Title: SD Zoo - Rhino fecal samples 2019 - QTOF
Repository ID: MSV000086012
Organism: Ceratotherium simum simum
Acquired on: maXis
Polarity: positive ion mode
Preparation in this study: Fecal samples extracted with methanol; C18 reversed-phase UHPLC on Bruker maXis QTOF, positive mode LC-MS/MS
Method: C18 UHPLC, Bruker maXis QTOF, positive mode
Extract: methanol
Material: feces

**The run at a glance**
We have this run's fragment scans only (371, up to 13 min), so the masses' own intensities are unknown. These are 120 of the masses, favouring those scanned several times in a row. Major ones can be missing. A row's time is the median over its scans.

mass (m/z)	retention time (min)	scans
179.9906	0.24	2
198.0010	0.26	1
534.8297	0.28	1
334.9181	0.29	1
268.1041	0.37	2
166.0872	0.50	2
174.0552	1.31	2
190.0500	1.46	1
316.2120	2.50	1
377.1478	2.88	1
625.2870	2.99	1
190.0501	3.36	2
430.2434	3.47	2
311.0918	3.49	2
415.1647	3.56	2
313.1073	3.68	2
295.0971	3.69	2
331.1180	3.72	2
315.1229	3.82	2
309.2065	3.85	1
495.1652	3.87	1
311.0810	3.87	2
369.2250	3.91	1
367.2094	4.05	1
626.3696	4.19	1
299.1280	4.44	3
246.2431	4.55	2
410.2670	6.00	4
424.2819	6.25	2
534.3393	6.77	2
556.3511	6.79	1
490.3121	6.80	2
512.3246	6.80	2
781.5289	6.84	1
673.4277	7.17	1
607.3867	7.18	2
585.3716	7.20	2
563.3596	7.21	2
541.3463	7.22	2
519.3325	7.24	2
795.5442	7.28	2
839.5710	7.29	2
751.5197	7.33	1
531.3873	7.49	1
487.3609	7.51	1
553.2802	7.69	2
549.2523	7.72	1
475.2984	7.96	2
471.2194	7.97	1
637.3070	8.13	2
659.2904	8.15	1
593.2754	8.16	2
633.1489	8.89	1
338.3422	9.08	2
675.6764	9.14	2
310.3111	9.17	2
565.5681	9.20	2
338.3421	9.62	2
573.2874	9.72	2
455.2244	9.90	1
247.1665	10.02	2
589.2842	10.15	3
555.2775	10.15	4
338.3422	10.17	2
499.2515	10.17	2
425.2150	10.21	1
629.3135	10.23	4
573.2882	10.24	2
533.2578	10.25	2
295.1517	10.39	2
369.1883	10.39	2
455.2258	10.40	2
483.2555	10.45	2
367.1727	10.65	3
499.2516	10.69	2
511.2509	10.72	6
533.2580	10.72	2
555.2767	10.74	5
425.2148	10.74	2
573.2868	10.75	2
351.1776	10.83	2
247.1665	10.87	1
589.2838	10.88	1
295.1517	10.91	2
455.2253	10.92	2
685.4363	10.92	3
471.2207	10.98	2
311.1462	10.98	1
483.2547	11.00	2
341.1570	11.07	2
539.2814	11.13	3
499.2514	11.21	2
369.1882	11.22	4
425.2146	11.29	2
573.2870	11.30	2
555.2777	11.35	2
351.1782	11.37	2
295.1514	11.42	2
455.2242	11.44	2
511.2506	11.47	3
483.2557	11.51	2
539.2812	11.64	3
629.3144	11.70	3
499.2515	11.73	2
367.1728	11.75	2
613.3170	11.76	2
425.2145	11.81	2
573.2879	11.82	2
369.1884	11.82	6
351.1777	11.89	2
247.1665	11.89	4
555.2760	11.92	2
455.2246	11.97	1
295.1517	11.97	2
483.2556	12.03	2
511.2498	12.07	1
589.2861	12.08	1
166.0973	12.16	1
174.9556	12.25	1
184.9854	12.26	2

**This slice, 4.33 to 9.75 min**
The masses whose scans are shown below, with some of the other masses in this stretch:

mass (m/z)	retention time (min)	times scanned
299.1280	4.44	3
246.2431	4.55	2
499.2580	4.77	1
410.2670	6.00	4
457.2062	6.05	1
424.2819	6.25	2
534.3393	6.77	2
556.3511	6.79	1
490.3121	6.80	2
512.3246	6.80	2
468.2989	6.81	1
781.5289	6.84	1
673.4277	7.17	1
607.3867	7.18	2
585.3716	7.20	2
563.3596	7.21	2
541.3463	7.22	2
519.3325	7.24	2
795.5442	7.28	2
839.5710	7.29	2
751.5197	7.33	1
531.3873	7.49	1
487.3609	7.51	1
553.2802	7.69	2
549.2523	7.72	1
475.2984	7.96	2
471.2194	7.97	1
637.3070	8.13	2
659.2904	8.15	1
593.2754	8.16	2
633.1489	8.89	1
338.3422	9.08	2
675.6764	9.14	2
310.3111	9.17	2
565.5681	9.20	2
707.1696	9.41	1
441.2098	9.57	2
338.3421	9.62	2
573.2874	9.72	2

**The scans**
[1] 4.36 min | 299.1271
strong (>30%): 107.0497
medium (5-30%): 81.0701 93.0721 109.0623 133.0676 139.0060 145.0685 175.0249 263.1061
Ion C18H19O4+, likely [M+H]+ of C18H18O4; structure open. This scan alone may not settle the call.
Ranked candidates for C18H18O4 [M+H]+:
Enterolactone, O=C1OCC(Cc2cccc(O)c2)C1Cc1cccc(O)c1: 0.06
3,4-bis[(4-hydroxyphenyl)methyl]oxolan-2-one, O=C1OCC(Cc2ccc(O)cc2)C1Cc1ccc(O)cc1: 0.04
not listed: 0.90
Fragment ions:
m/z 263.1061 C18H15O2+ (2 H2O lost)
m/z 107.0497 C7H7O+
m/z 81.0701 C6H9+

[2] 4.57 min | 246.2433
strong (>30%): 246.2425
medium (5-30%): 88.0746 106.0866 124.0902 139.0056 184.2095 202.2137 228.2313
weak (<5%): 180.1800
Composition C14H32NO2+; not identified further. This scan alone may not settle the call.
Ranked candidates:
2-[decyl(2-hydroxyethyl)amino]ethanol, CCCCCCCCCCN(CCO)CCO as [M+H]+: 0.39
Myristic acid, CCCCCCCCCCCCCC(=O)O as [M+NH4]+: 0.11
not listed: 0.50
Fragment ions:
m/z 246.2425 C14H32NO2+ (precursor)
m/z 228.2313 C14H30NO+ (H2O lost)
m/z 106.0866 C4H12NO2+
m/z 88.0746 C4H10NO+

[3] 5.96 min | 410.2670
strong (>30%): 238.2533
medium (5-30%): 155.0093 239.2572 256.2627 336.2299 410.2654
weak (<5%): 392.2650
Ion C19H41NO6P+, likely [M+H]+ of C19H40NO6P; structure open.
Fragment ions:
m/z 410.2654 C19H41NO6P+ (precursor)
m/z 336.2299 C16H35NO4P+ (C3H6O2 lost)
m/z 256.2627 C16H34NO+
m/z 238.2533 C16H32N+

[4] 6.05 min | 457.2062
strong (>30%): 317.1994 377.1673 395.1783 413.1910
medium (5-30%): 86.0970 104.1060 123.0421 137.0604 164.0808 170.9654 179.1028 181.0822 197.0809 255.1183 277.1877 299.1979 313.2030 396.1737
Low-mass fragments fit 104.1060 C5H14NO+, 86.0970 C5H12N+. No confident formula. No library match.

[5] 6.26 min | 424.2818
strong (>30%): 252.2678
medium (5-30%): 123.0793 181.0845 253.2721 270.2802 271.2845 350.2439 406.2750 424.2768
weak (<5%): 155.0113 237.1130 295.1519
Tentatively the lipid LPE O-15:1 (C20H42NO6P, [M+H]+).
Fragment ions:
m/z 406.2750 C20H41NO5P+ (H2O lost)
m/z 350.2439 C17H37NO4P+ (C3H6O2 lost)
m/z 270.2802 C17H36NO+
m/z 252.2678 C17H34N+
m/z 155.0113 C3H8O5P+

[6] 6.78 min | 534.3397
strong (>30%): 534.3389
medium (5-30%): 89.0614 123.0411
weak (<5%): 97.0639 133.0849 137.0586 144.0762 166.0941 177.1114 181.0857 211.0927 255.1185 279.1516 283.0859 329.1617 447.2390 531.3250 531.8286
Low-mass fragments fit 144.0762 C5H10N3O2+. No confident formula. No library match.

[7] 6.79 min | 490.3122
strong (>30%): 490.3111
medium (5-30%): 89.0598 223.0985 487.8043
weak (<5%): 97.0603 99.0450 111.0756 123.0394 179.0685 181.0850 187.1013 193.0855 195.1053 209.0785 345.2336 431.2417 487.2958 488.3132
Neutral losses: C3H9N to 431.2417. Low-mass fragments fit 99.0450 C5H7O2+, 89.0598 C4H9O2+. No confident formula. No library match.

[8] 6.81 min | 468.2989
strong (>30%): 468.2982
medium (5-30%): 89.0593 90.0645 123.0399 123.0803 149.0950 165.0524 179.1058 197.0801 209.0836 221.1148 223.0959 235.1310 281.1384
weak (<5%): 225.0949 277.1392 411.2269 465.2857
Low-mass fragments fit 89.0593 C4H9O2+. No confident formula. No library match.

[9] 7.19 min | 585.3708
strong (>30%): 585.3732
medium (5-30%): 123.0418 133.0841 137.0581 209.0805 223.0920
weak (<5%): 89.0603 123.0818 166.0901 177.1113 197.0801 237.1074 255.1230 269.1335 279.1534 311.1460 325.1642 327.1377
Low-mass fragments fit 123.0818 C8H11O+, 89.0603 C4H9O2+. No confident formula. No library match.

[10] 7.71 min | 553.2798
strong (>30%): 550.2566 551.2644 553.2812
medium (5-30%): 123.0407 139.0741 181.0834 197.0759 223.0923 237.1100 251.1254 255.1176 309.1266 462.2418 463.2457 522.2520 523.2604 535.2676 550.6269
Best ion formula, uncertain: C30H42NaO8+. This scan alone may not settle the call.

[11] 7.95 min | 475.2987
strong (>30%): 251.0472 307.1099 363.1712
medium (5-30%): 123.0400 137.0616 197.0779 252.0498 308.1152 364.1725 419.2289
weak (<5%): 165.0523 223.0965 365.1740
Ion C28H44O4P+, likely [M+H]+ of C28H43O4P; structure open.
Fragment ions:
m/z 363.1712 C20H28O4P+
m/z 307.1099 C16H20O4P+
m/z 251.0472 C12H12O4P+

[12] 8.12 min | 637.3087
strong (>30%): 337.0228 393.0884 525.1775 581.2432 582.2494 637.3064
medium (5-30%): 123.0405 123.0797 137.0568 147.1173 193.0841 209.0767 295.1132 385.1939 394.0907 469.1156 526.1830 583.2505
Neutral losses: C4H8 to 581.2432. Low-mass fragments fit 147.1173 C11H15+. No confident formula. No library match.

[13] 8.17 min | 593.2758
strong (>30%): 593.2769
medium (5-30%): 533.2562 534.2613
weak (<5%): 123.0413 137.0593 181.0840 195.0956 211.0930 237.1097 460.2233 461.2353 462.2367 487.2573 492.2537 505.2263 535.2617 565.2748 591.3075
Best ion formula, uncertain: C32H42NaO9+. This scan alone may not settle the call.
Fragment ions:
m/z 593.2769 C32H42NaO9+ (precursor)
m/z 565.2748 C31H42NaO8+ (CO lost)
m/z 533.2562 C32H37O7+
m/z 505.2263 C30H33O7+
m/z 461.2353 C29H33O5+
m/z 211.0930 C9H16NaO4+

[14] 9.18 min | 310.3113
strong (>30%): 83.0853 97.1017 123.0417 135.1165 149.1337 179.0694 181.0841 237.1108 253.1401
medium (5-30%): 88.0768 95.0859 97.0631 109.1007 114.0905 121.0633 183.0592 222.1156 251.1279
Best ion formula, uncertain: C20H40NO+. This scan alone may not settle the call. Some main peaks are unassigned, so the spectrum may be mixed.

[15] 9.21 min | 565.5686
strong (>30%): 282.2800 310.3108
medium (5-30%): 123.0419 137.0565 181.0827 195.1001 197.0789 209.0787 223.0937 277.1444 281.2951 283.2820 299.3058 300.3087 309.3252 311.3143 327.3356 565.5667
Ion C36H73N2O2+, likely [M+H]+ of C36H72N2O2; structure open.
Ranked candidates for C36H72N2O2 [M+H]+:
N-[2-(hexadecanoylamino)ethyl]octadecanamide, CCCCCCCCCCCCCCCCCC(=O)NCCNC(=O)CCCCCCCCCCCCCCC: 0.22
N-[4-(hexadecanoylamino)butyl]hexadecanamide, CCCCCCCCCCCCCCCC(=O)NCCCCNC(=O)CCCCCCCCCCCCCCC: 0.09
not listed: 0.69
Fragment ions:
m/z 565.5667 C36H73N2O2+ (precursor)
m/z 327.3356 C20H43N2O+
m/z 310.3108 C20H40NO+
m/z 309.3252 C20H41N2+
m/z 299.3058 C18H39N2O+
m/z 282.2800 C18H36NO+
m/z 281.2951 C18H37N2+

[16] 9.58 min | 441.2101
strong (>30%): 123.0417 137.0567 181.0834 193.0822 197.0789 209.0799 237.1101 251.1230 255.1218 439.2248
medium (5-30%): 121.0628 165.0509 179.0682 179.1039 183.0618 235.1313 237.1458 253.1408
Ion C20H34NaO9+, likely [M+Na]+ of C20H34O9; structure open. This scan alone may not settle the call.
Fragment ions:
m/z 253.1408 C12H22NaO4+
m/z 237.1458 C12H22NaO3+
m/z 179.1039 C9H16NaO2+

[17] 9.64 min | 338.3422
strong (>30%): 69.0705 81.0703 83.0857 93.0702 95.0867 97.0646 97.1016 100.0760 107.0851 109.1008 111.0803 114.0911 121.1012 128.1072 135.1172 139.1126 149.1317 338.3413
Ion C22H44NO+, likely [M+H]+ of C22H43NO; structure open.
Fragment ions:
m/z 338.3413 C22H44NO+ (precursor)
m/z 149.1317 C11H17+
m/z 139.1126 C9H15O+
m/z 135.1172 C10H15+
m/z 128.1072 C7H14NO+
m/z 121.1012 C9H13+
m/z 114.0911 C6H12NO+
m/z 111.0803 C7H11O+
m/z 109.1008 C8H13+
m/z 107.0851 C8H11+
m/z 100.0760 C5H10NO+
m/z 97.1016 C7H13+
m/z 97.0646 C6H9O+
m/z 95.0867 C7H11+
m/z 93.0702 C7H9+
m/z 83.0857 C6H11+
m/z 81.0703 C6H9+
m/z 69.0705 C5H9+

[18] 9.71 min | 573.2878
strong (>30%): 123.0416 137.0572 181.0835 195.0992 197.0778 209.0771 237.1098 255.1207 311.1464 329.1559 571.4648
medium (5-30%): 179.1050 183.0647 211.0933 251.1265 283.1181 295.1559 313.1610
Formula candidates: C26H46NaO12+, score 0.11. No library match.

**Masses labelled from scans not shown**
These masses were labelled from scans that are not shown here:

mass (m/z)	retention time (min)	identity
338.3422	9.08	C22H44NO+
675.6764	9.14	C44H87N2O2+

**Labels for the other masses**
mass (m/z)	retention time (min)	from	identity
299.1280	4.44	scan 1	probably C18H18O4 [M+H]+
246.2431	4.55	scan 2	probably C14H32NO2+
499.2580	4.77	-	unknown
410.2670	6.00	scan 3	probably C19H40NO6P [M+H]+
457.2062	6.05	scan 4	unknown
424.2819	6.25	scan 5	tentatively LPE O-15:1, C20H42NO6P [M+H]+
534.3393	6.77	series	likely an ethoxylated polymer, in a series with steps of C2H4O
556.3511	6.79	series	likely an ethoxylated polymer, in a series with steps of C2H4O
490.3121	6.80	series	likely an ethoxylated polymer, in a series with steps of C2H4O
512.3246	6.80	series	likely an ethoxylated polymer, in a series with steps of C2H4O
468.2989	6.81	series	likely an ethoxylated polymer, in a series with steps of C2H4O
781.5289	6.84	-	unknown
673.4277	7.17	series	likely an ethoxylated polymer, in a series with steps of C2H4O
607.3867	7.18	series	likely an ethoxylated polymer, in a series with steps of C2H4O
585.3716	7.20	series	likely an ethoxylated polymer, in a series with steps of C2H4O
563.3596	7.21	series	likely an ethoxylated polymer, in a series with steps of C2H4O
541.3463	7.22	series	likely an ethoxylated polymer, in a series with steps of C2H4O
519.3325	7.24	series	likely an ethoxylated polymer, in a series with steps of C2H4O
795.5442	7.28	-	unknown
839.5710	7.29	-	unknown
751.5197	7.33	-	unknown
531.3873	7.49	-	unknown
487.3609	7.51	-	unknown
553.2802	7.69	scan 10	tentatively C30H42NaO8+
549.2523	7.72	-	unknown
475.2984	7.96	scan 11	probably C28H43O4P [M+H]+
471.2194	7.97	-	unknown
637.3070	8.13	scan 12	unknown
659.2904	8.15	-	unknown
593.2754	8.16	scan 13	tentatively C32H42NaO9+
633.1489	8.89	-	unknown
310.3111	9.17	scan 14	tentatively C20H40NO+ (the spectrum may be mixed)
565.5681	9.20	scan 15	probably C36H72N2O2 [M+H]+
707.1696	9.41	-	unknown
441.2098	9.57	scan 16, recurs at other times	probably C20H34O9 [M+Na]+ (perhaps background, or a peak's tail)
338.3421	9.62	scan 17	probably C22H43NO [M+H]+
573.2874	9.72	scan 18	unknown